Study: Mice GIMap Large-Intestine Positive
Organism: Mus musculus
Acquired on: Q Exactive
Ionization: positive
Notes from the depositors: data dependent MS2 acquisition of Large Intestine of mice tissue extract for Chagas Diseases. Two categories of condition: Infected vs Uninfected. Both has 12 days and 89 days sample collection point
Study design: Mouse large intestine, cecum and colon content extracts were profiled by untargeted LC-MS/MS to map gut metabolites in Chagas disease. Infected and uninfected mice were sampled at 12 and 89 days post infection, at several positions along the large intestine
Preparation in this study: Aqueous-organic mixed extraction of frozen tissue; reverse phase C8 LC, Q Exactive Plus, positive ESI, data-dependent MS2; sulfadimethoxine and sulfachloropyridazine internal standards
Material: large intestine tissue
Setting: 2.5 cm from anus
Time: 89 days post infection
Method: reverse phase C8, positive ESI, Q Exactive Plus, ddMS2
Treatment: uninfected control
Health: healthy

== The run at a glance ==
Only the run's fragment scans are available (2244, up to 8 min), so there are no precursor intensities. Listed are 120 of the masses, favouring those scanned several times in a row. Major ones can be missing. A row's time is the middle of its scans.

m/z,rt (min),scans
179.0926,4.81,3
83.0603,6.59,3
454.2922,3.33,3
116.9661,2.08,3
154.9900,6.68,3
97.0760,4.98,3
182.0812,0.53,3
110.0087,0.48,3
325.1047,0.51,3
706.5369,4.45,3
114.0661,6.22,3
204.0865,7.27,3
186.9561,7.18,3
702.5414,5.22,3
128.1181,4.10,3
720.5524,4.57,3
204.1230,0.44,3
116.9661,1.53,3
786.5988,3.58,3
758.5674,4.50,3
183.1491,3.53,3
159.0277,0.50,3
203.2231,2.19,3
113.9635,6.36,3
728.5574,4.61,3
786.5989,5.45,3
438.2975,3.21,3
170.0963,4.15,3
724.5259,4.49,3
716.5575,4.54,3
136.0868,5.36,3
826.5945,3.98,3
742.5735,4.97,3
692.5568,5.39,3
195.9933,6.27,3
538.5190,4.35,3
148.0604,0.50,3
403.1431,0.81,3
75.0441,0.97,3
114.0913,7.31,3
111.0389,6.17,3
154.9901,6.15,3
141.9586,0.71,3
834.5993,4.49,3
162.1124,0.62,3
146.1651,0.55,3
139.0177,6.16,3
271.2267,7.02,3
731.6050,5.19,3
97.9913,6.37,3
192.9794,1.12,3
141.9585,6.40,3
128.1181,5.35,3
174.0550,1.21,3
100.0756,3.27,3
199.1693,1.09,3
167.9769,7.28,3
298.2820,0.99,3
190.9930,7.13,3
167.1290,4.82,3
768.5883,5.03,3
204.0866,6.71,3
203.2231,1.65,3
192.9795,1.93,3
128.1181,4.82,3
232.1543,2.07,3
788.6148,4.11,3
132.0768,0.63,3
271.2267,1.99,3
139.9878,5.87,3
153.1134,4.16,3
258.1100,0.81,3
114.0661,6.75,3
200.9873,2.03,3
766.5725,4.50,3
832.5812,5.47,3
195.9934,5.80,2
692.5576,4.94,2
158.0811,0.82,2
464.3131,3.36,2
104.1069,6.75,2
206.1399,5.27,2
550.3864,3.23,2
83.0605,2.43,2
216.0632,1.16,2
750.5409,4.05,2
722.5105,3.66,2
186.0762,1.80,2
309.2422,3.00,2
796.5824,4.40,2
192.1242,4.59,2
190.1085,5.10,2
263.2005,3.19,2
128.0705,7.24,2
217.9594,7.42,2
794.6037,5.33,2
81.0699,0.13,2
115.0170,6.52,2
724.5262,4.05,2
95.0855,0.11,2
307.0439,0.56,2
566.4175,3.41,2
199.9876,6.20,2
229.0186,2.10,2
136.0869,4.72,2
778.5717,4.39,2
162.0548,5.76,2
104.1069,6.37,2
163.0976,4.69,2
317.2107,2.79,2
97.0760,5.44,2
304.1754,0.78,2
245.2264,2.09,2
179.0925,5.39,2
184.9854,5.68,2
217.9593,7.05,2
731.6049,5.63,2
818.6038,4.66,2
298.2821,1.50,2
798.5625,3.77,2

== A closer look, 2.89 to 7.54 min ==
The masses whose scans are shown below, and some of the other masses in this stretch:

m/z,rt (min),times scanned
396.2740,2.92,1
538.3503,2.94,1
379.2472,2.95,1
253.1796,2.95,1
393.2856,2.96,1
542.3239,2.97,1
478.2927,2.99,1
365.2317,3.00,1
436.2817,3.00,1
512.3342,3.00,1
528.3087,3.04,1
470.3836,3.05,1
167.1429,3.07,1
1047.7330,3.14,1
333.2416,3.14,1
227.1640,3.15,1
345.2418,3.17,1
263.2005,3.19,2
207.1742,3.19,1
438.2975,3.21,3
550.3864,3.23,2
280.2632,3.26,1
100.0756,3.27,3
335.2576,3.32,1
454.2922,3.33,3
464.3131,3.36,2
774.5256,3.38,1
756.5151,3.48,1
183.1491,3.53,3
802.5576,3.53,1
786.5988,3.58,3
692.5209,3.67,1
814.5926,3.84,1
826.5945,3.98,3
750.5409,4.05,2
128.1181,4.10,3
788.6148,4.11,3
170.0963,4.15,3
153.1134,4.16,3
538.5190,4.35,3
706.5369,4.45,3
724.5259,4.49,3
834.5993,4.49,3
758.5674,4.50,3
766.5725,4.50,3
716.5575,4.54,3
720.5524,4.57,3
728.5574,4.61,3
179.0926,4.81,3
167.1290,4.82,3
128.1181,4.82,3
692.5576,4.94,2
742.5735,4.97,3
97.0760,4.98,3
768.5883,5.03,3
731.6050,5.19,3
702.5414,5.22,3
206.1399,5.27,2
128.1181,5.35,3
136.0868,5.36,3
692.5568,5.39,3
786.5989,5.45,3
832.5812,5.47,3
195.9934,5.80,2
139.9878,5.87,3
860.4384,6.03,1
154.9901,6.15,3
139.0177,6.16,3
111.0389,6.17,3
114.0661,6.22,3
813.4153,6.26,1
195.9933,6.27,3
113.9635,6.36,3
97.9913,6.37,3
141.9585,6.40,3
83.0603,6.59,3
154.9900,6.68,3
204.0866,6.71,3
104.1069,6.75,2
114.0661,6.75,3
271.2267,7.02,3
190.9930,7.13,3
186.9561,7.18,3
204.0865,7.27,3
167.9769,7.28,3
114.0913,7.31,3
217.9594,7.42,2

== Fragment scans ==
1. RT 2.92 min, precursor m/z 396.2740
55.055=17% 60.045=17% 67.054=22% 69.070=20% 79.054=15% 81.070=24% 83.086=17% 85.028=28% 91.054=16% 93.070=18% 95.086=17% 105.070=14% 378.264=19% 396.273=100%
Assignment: Ion formula C22H38NO5+; adduct and structure open. Estimated probability 0.98.
Peak formulas, by exact mass:
- 396.273 precursor
- 378.264 C22H36NO4+ loss of H2O
- 105.070 C8H9+
- 95.086 C7H11+
- 93.070 C7H9+
- 91.054 C7H7+
- 85.028 C4H5O2+
- 83.086 C6H11+
- 81.070 C6H9+
- 79.054 C6H7+
- 69.070 C5H9+
- 67.054 C5H7+
- 60.045 C2H6NO+
- 55.055 C4H7+

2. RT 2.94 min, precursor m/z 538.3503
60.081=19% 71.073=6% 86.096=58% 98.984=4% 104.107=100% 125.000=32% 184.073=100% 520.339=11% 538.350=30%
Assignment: Lipid LPC 18:1;O (C26H52NO8P, [M+H]+); chains and positions are not fixed. Estimated probability 0.90.
Peak formulas, by exact mass:
- 538.350 precursor
- 520.339 C26H51NO7P+ loss of H2O
- 184.073 C5H15NO4P+
- 125.000 C2H6O4P+
- 104.107 C5H14NO+
- 98.984 H4O4P+
- 86.096 C5H12N+
- 60.081 C3H10N+

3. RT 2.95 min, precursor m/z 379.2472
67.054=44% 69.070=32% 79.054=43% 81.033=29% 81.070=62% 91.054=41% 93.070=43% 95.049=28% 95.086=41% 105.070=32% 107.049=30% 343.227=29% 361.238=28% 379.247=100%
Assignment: Level 3: related to the [M+H-H2O]+ ion of alprostadil, CCCCCC(O)C=CC1C(O)CC(=O)C1CCCCCCC(=O)O, with +C2H2O (+42.0106 Da). Ion formula C22H35O5+. The formula is firmer than the structure.
Peak formulas, by exact mass:
- 379.247 precursor
- 361.238 C22H33O4+ loss of H2O
- 343.227 C22H31O3+ loss of 2 H2O
- 107.049 C7H7O+
- 105.070 C8H9+
- 95.086 C7H11+
- 95.049 C6H7O+
- 93.070 C7H9+
- 91.054 C7H7+
- 81.070 C6H9+
- 79.054 C6H7+
- 69.070 C5H9+
- 67.054 C5H7+

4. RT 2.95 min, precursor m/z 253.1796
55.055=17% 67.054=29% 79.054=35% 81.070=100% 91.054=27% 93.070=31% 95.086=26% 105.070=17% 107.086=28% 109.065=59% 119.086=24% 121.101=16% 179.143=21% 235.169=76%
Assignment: Ion formula C15H25O3+; adduct and structure open. Estimated probability 1.00.
Peak formulas, by exact mass:
- 235.169 C15H23O2+ loss of H2O
- 179.143 C12H19O+ loss of C3H6O2
- 121.101 C9H13+ loss of C6H12O3
- 119.086 C9H11+ loss of C6H14O3
- 109.065 C7H9O+ loss of C8H16O2
- 107.086 C8H11+ loss of C7H14O3
- 105.070 C8H9+ loss of C7H16O3
- 95.086 C7H11+ loss of C8H14O3
- 93.070 C7H9+ loss of C8H16O3
- 91.054 C7H7+ loss of C8H18O3
- 81.070 C6H9+ loss of C9H16O3
- 79.054 C6H7+ loss of C9H18O3
- 67.054 C5H7+ loss of C10H18O3
- 55.055 C4H7+ loss of C11H18O3

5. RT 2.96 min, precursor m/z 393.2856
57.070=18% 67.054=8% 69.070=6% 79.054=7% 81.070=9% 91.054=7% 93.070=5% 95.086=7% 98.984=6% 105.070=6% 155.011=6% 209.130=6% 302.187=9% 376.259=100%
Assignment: Tentative composition C21H37N4O3+. Estimated probability 0.85.
Peak formulas, by exact mass:
- 376.259 C21H34N3O3+ loss of NH3
- 105.070 C8H9+
- 95.086 C7H11+
- 93.070 C7H9+
- 91.054 C7H7+
- 81.070 C6H9+
- 79.054 C6H7+
- 69.070 C5H9+
- 67.054 C5H7+
- 57.070 C4H9+

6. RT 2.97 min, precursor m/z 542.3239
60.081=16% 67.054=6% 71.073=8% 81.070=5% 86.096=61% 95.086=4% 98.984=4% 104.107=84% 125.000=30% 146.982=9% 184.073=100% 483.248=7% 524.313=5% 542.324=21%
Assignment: Ion formula C28H49NO7P+; adduct and structure open. Estimated probability 1.00. Class: Glycerophospholipids.
Peak formulas, by exact mass:
- 542.324 precursor
- 524.313 C28H47NO6P+ loss of H2O
- 184.073 C5H15NO4P+
- 125.000 C2H6O4P+
- 104.107 C5H14NO+
- 98.984 H4O4P+
- 86.096 C5H12N+
- 81.070 C6H9+
- 67.054 C5H7+
- 60.081 C3H10N+

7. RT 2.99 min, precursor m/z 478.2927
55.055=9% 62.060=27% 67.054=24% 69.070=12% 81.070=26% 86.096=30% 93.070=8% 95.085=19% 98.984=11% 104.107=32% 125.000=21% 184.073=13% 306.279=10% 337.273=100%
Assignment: Ion formula C23H45NO7P+; adduct and structure open. Estimated probability 1.00. Class: Glycerophospholipids.
Peak formulas, by exact mass:
- 337.273 C21H37O3+ loss of C2H8NO4P
- 306.279 C20H36NO+ loss of C3H9O6P
- 184.073 C5H15NO4P+
- 125.000 C2H6O4P+
- 104.107 C5H14NO+
- 98.984 H4O4P+
- 95.085 C7H11+
- 93.070 C7H9+
- 86.096 C5H12N+
- 81.070 C6H9+
- 69.070 C5H9+
- 67.054 C5H7+
- 62.060 C2H8NO+
- 55.055 C4H7+

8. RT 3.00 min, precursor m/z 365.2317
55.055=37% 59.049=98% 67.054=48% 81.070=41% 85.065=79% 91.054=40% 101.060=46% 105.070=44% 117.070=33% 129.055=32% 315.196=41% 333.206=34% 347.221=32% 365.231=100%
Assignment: Tentative composition C21H33O5+. Estimated probability 0.54.
Peak formulas, by exact mass:
- 365.231 precursor
- 347.221 C21H31O4+ loss of H2O
- 333.206 C20H29O4+ loss of CH4O
- 315.196 C20H27O3+
- 129.055 C6H9O3+
- 117.070 C9H9+
- 105.070 C8H9+
- 101.060 C5H9O2+
- 91.054 C7H7+
- 85.065 C5H9O+
- 81.070 C6H9+
- 67.054 C5H7+
- 59.049 C3H7O+
- 55.055 C4H7+

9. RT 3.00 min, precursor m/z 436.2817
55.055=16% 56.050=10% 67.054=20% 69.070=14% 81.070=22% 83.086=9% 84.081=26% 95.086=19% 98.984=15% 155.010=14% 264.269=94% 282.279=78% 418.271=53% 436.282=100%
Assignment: Likely the lipid LPE O-16:2 (C21H42NO6P, [M+H]+). Estimated probability 0.76.
Peak formulas, by exact mass:
- 436.282 precursor
- 418.271 C21H41NO5P+ loss of H2O
- 282.279 C18H36NO+ loss of C3H7O5P
- 264.269 C18H34N+ loss of C3H9O6P
- 155.010 C3H8O5P+
- 98.984 H4O4P+
- 95.086 C7H11+
- 84.081 C5H10N+
- 83.086 C6H11+
- 81.070 C6H9+
- 69.070 C5H9+
- 67.054 C5H7+
- 56.050 C3H6N+
- 55.055 C4H7+

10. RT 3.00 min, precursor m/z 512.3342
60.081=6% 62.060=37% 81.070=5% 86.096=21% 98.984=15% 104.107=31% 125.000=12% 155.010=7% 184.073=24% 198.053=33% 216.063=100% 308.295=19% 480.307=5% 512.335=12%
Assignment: Likely formula C24H50NO8P ([M+H]+, ion C24H51NO8P+). Estimated probability 0.78. Class: Glycerophospholipids.
Peak formulas, by exact mass:
- 512.335 precursor
- 480.307 C23H47NO7P+ loss of CH4O
- 308.295 C20H38NO+
- 216.063 C5H15NO6P+
- 198.053 C5H13NO5P+
- 184.073 C5H15NO4P+
- 155.010 C3H8O5P+
- 125.000 C2H6O4P+
- 104.107 C5H14NO+
- 98.984 H4O4P+
- 86.096 C5H12N+
- 81.070 C6H9+
- 62.060 C2H8NO+
- 60.081 C3H10N+

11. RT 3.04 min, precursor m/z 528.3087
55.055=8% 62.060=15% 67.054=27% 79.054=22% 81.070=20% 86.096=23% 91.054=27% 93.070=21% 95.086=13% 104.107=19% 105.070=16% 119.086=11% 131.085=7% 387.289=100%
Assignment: Ion formula C27H47NO7P+; adduct and structure open. Estimated probability 0.99. Class: Glycerophospholipids.
Peak formulas, by exact mass:
- 387.289 C25H39O3+ loss of C2H8NO4P
- 131.085 C10H11+
- 119.086 C9H11+
- 105.070 C8H9+
- 104.107 C5H14NO+
- 95.086 C7H11+
- 93.070 C7H9+
- 91.054 C7H7+
- 86.096 C5H12N+
- 81.070 C6H9+
- 79.054 C6H7+
- 67.054 C5H7+
- 62.060 C2H8NO+
- 55.055 C4H7+

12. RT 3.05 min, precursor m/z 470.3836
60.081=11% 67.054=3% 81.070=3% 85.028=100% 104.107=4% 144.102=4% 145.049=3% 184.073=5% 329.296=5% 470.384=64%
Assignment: acylcarnitine; CAR 20:1;O; C27H51NO5; [M+H]+.
Peak formulas, by exact mass:
- 470.384 precursor
- 144.102 C7H14NO2+
- 104.107 C5H14NO+
- 85.028 C4H5O2+
- 60.081 C3H10N+

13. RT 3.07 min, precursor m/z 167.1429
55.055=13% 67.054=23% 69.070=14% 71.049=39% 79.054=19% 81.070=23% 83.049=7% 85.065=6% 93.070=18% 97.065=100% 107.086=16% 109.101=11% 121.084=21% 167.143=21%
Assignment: Likely formula C11H18O ([M+H]+, ion C11H19O+). Estimated probability 0.75.
Ranked candidates for C11H18O [M+H]+:
- undeca-1,3,5-trien-1-ol, CCCCCC=CC=CC=CO, p=0.18
- undec-1-yn-5-one, C#CCCC(=O)CCCCCC, p=0.08
- undeca-3,5-dien-2-one, CCCCCC=CC=CC(C)=O, p=0.08
- something else, p=0.66
Peak formulas, by exact mass:
- 167.143 precursor
- 109.101 C8H13+ loss of C3H6O
- 107.086 C8H11+ loss of C3H8O
- 97.065 C6H9O+ loss of C5H10
- 93.070 C7H9+ loss of C4H10O
- 85.065 C5H9O+ loss of C6H10
- 83.049 C5H7O+ loss of C6H12
- 81.070 C6H9+ loss of C5H10O
- 79.054 C6H7+ loss of C5H12O
- 71.049 C4H7O+ loss of C7H12
- 69.070 C5H9+ loss of C6H10O
- 67.054 C5H7+ loss of C6H12O
- 55.055 C4H7+ loss of C7H12O

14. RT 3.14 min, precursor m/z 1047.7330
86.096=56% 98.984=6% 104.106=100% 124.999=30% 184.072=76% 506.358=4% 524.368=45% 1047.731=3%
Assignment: Ion formula C52H109N2O14P2+; adduct and structure open. Estimated probability 0.99. Class: Glycerophospholipids.
Peak formulas, by exact mass:
- 1047.731 precursor
- 184.072 C5H15NO4P+
- 124.999 C2H6O4P+
- 104.106 C5H14NO+
- 98.984 H4O4P+
- 86.096 C5H12N+

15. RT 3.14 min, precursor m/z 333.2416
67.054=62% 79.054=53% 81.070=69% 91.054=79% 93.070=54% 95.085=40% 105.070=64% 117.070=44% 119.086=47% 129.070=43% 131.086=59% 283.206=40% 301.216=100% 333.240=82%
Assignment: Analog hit: PGB1 | CCCCCC(O)C=CC1=C(CCCCCCC(=O)O)C(=O)CC1 | [M+H-H2O]+ | delta +14.0157 | +CH2. Ion formula C21H33O3+. The link is tentative.
Peak formulas, by exact mass:
- 333.240 precursor
- 301.216 C20H29O2+ loss of CH4O
- 283.206 C20H27O+
- 131.086 C10H11+
- 129.070 C10H9+
- 119.086 C9H11+
- 117.070 C9H9+
- 105.070 C8H9+
- 95.085 C7H11+
- 93.070 C7H9+
- 91.054 C7H7+
- 81.070 C6H9+
- 79.054 C6H7+
- 67.054 C5H7+

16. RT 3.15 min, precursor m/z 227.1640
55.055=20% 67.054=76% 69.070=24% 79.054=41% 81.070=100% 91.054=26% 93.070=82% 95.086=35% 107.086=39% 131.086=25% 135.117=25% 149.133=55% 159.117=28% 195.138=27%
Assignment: Ion formula C13H23O3+; adduct and structure open. Estimated probability 1.00. Class: Fatty Acyls.
Peak formulas, by exact mass:
- 195.138 C12H19O2+ loss of CH4O
- 159.117 C12H15+
- 149.133 C11H17+ loss of C2H6O3
- 135.117 C10H15+ loss of C3H8O3
- 131.086 C10H11+
- 107.086 C8H11+ loss of C5H12O3
- 95.086 C7H11+ loss of C6H12O3
- 93.070 C7H9+ loss of C6H14O3
- 91.054 C7H7+
- 81.070 C6H9+ loss of C7H14O3
- 79.054 C6H7+ loss of C7H16O3
- 69.070 C5H9+ loss of C8H14O3
- 67.054 C5H7+ loss of C8H16O3
- 55.055 C4H7+ loss of C9H16O3

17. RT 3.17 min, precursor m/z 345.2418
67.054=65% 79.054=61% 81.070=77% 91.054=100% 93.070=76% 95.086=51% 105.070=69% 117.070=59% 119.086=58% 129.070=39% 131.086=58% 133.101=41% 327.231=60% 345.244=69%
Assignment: Ion formula C22H33O3+; adduct and structure open. Estimated probability 0.99.
Peak formulas, by exact mass:
- 345.244 precursor
- 327.231 C22H31O2+ loss of H2O
- 133.101 C10H13+
- 131.086 C10H11+
- 129.070 C10H9+
- 119.086 C9H11+
- 117.070 C9H9+
- 105.070 C8H9+
- 95.086 C7H11+
- 93.070 C7H9+
- 91.054 C7H7+
- 81.070 C6H9+
- 79.054 C6H7+
- 67.054 C5H7+

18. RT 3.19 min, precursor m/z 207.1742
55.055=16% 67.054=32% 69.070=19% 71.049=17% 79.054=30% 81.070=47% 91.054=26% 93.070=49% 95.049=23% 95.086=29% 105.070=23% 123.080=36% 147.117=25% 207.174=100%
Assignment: Level 4: C14H23O+.
Peak formulas, by exact mass:
- 207.174 precursor
- 147.117 C11H15+ loss of C3H8O
- 123.080 C8H11O+ loss of C6H12
- 105.070 C8H9+ loss of C6H14O
- 95.086 C7H11+ loss of C7H12O
- 95.049 C6H7O+ loss of C8H16
- 93.070 C7H9+ loss of C7H14O
- 91.054 C7H7+ loss of C7H16O
- 81.070 C6H9+ loss of C8H14O
- 79.054 C6H7+ loss of C8H16O
- 71.049 C4H7O+ loss of C10H16
- 69.070 C5H9+ loss of C9H14O
- 67.054 C5H7+ loss of C9H16O
- 55.055 C4H7+ loss of C10H16O

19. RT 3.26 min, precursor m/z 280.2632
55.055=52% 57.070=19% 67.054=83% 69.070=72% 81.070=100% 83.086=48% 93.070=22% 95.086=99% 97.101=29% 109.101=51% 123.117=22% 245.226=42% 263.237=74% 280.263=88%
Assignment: Ion formula C18H34NO+; adduct and structure open. Estimated probability 1.00. Class: Fatty Acyls.
Peak formulas, by exact mass:
- 280.263 precursor
- 263.237 C18H31O+ loss of NH3
- 245.226 C18H29+ loss of H2O + NH3
- 123.117 C9H15+ loss of C9H19NO
- 109.101 C8H13+ loss of C10H21NO
- 97.101 C7H13+ loss of C11H21NO
- 95.086 C7H11+ loss of C11H23NO
- 93.070 C7H9+ loss of C11H25NO
- 83.086 C6H11+ loss of C12H23NO
- 81.070 C6H9+ loss of C12H25NO
- 69.070 C5H9+
- 67.054 C5H7+
- 57.070 C4H9+
- 55.055 C4H7+

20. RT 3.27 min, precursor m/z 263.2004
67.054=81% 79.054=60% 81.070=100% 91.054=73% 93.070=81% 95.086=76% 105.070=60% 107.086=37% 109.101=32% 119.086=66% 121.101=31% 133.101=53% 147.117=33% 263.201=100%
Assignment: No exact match. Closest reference: FA 20:4 ([M+H]+ 305.2475), shifted by -42.0470 (-C3H6). Likely C17H26O2, observed as [M+H]+. Reads as C3H6 fewer (shorter chain). Treat the relationship as a lead only.
Peak formulas, by exact mass:
- 263.201 precursor
- 147.117 C11H15+ loss of C6H12O2
- 133.101 C10H13+ loss of C7H14O2
- 121.101 C9H13+ loss of C8H14O2
- 119.086 C9H11+ loss of C8H16O2
- 109.101 C8H13+ loss of C9H14O2
- 107.086 C8H11+ loss of C9H16O2
- 105.070 C8H9+ loss of C9H18O2
- 95.086 C7H11+ loss of C10H16O2
- 93.070 C7H9+ loss of C10H18O2
- 91.054 C7H7+ loss of C10H20O2
- 81.070 C6H9+ loss of C11H18O2
- 79.054 C6H7+ loss of C11H20O2
- 67.054 C5H7+ loss of C12H20O2

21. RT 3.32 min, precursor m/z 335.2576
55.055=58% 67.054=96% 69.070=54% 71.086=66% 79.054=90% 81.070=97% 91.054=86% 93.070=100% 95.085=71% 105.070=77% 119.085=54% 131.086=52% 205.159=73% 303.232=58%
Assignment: Ion formula C21H35O3+; adduct and structure open. Estimated probability 0.93.
Peak formulas, by exact mass:
- 303.232 C20H31O2+ loss of CH4O
- 205.159 C14H21O+ loss of C7H14O2
- 131.086 C10H11+
- 119.085 C9H11+
- 105.070 C8H9+
- 95.085 C7H11+
- 93.070 C7H9+
- 91.054 C7H7+
- 81.070 C6H9+
- 79.054 C6H7+
- 71.086 C5H11+
- 69.070 C5H9+
- 67.054 C5H7+
- 55.055 C4H7+

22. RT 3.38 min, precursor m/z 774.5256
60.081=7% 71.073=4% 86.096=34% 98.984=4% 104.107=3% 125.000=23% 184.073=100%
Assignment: Low-mass fragments fit 86.096 C5H12N+, 60.081 C3H10N+.

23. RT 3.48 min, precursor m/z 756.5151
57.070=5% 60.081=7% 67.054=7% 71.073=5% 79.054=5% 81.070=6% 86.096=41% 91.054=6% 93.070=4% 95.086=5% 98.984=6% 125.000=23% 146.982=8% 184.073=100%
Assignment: Low-mass fragments fit 91.054 C7H7+, 86.096 C5H12N+, 81.070 C6H9+, 67.054 C5H7+, 60.081 C3H10N+.

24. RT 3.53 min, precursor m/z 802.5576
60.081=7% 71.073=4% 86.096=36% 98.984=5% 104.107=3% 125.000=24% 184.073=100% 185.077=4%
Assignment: Low-mass fragments fit 86.096 C5H12N+, 60.081 C3H10N+.

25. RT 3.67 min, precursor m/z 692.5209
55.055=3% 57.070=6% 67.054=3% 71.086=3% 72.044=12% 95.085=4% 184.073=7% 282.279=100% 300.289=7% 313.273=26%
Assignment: [M+H]+ of C37H74NO8P; a weak lead is LNAPE 16:0/N-16:0, CCCCCCCCCCCCCCCC(=O)NCCOP(=O)(O)OCC(O)COC(=O)CCCCCCCCCCCCCCC or something close to it. Estimated probability 0.53. Class: Glycerophospholipids.
Peak formulas, by exact mass:
- 313.273 C19H37O3+
- 300.289 C18H38NO2+
- 282.279 C18H36NO+
- 184.073 C5H15NO4P+
- 72.044 C3H6NO+
- 57.070 C4H9+

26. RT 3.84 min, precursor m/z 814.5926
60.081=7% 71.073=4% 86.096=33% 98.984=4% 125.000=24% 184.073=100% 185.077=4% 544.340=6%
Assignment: Tentative composition C45H85NO9P+. Another ion of the same compound would help confirm this. Estimated probability 0.88.
Peak formulas, by exact mass:
- 544.340 C28H51NO7P+
- 184.073 C5H15NO4P+
- 125.000 C2H6O4P+
- 98.984 H4O4P+
- 86.096 C5H12N+
- 60.081 C3H10N+

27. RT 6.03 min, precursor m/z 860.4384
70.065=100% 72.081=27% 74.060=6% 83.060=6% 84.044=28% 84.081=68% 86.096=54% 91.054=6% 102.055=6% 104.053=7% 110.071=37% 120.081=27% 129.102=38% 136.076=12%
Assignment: Low-mass fragments fit 136.076 C8H10NO+, 129.102 C6H13N2O+, 120.081 C8H10N+, 110.071 C5H8N3+, 102.055 C4H8NO2+, 91.054 C7H7+, 86.096 C5H12N+, 84.081 C5H10N+, 84.044 C4H6NO+, 83.060 C4H7N2+, 74.060 C3H8NO+, 72.081 C4H10N+, 70.065 C4H8N+.

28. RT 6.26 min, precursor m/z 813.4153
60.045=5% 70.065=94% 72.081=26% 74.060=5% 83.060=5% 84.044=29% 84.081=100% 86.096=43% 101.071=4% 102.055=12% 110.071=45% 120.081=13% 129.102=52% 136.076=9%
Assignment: Low-mass fragments fit 136.076 C8H10NO+, 129.102 C6H13N2O+, 120.081 C8H10N+, 110.071 C5H8N3+, 102.055 C4H8NO2+, 86.096 C5H12N+, 84.081 C5H10N+, 84.044 C4H6NO+, 83.060 C4H7N2+, 74.060 C3H8NO+, 72.081 C4H10N+, 70.065 C4H8N+, 60.045 C2H6NO+.

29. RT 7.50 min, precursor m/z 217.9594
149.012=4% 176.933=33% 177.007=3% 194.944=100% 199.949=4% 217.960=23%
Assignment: Reads as salt cluster ion (C4H7NO3NaK2+). Estimated probability 0.97.

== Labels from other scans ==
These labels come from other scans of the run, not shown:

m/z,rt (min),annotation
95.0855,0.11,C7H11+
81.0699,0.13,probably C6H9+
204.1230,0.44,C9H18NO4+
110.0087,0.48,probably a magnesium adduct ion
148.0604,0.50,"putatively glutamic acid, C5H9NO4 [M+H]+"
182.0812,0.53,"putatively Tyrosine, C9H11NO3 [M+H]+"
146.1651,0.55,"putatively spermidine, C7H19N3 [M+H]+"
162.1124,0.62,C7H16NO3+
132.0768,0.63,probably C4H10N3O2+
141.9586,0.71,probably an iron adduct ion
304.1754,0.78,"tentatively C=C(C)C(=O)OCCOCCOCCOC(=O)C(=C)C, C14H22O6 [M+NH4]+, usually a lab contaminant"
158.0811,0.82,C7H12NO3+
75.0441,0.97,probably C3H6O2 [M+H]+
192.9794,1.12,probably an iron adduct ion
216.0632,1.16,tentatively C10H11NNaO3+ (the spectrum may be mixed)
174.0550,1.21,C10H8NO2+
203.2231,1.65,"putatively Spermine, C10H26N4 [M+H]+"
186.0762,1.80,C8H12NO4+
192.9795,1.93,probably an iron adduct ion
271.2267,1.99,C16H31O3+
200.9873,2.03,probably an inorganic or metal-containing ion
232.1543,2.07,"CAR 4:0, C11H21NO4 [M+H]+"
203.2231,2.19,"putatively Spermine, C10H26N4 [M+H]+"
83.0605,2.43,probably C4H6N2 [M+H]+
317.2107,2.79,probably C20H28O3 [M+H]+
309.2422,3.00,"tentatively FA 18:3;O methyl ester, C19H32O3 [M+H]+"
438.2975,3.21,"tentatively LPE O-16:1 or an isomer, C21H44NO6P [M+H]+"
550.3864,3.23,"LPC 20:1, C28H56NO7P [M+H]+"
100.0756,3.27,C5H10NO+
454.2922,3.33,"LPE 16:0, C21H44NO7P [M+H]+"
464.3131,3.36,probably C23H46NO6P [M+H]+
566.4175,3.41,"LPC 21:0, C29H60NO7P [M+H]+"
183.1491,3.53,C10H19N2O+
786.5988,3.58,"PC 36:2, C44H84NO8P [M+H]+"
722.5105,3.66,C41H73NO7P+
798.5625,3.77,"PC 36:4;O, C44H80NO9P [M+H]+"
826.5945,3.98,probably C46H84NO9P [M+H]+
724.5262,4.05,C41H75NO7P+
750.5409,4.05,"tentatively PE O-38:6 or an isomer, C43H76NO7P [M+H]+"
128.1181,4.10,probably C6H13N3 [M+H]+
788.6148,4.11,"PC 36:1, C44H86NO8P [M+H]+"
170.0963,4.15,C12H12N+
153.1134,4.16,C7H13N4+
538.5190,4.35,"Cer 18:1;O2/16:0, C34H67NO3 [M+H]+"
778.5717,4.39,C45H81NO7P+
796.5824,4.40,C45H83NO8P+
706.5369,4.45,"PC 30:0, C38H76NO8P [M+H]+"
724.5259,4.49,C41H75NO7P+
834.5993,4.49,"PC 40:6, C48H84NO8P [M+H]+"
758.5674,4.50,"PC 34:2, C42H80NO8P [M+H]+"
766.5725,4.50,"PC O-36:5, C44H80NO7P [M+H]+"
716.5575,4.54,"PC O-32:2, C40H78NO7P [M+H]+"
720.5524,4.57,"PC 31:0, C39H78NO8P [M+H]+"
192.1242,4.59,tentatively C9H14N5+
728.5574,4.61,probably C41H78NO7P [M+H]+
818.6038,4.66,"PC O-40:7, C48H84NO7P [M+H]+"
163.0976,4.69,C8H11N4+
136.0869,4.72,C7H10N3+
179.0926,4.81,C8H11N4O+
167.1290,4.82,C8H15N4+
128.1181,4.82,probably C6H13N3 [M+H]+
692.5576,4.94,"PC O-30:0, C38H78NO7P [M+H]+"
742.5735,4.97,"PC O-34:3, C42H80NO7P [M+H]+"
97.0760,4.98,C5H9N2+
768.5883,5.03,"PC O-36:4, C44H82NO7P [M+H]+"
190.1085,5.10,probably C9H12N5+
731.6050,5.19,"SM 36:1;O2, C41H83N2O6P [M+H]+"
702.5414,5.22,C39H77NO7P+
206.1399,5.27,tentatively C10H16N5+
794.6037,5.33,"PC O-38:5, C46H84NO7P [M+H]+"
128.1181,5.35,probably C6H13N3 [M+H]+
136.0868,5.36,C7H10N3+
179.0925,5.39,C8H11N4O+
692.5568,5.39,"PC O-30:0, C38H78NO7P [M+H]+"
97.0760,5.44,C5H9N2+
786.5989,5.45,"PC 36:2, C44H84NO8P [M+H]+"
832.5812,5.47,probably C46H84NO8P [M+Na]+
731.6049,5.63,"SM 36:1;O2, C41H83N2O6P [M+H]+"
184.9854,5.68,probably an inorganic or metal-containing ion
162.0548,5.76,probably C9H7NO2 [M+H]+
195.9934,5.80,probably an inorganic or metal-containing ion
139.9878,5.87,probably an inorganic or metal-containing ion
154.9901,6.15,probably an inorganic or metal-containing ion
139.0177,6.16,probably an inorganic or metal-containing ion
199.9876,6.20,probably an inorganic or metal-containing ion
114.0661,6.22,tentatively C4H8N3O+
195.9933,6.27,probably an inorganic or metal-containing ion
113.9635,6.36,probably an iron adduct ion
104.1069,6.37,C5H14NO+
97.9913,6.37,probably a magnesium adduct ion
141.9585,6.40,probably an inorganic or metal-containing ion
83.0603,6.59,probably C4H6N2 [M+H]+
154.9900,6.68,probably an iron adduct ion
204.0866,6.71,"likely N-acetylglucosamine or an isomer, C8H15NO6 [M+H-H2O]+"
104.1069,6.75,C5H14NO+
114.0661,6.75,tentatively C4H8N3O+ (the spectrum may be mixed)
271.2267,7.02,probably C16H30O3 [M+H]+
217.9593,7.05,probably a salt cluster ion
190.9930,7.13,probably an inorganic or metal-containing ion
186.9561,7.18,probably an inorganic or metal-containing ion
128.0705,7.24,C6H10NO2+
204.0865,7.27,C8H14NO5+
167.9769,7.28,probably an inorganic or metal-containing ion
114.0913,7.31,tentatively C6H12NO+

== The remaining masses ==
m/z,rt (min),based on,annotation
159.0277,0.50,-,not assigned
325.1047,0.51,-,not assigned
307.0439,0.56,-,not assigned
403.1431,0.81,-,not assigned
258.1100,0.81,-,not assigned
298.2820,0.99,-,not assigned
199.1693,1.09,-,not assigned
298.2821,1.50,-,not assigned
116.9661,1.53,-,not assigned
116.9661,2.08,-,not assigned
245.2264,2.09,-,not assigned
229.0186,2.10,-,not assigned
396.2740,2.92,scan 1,C22H38NO5+
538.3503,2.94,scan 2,"LPC 18:1;O, C26H52NO8P [M+H]+"
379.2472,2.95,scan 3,C22H35O5+
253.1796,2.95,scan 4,C15H25O3+
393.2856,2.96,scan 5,tentatively C21H37N4O3+
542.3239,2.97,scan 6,C28H49NO7P+
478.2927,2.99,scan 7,C23H45NO7P+
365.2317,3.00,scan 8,tentatively C21H33O5+
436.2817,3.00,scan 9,"likely LPE O-16:2, C21H42NO6P [M+H]+"
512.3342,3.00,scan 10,probably C24H50NO8P [M+H]+
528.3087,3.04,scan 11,C27H47NO7P+
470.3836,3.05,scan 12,"CAR 20:1;O, C27H51NO5 [M+H]+"
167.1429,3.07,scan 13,probably C11H18O [M+H]+
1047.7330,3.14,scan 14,C52H109N2O14P2+
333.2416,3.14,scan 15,C21H33O3+
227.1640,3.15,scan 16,C13H23O3+
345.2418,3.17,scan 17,C22H33O3+
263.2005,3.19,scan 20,probably C17H26O2 [M+H]+
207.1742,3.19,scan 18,C14H23O+
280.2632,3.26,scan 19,C18H34NO+
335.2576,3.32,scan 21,C21H35O3+
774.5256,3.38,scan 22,not assigned
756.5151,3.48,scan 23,not assigned
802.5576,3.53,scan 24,not assigned
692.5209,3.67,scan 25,"tentatively LNAPE 16:0/N-16:0 or an isomer, C37H74NO8P [M+H]+"
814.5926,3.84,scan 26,tentatively C45H85NO9P+
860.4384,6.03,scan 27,not assigned
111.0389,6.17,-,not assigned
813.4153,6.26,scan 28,not assigned
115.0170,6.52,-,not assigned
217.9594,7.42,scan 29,probably a salt cluster ion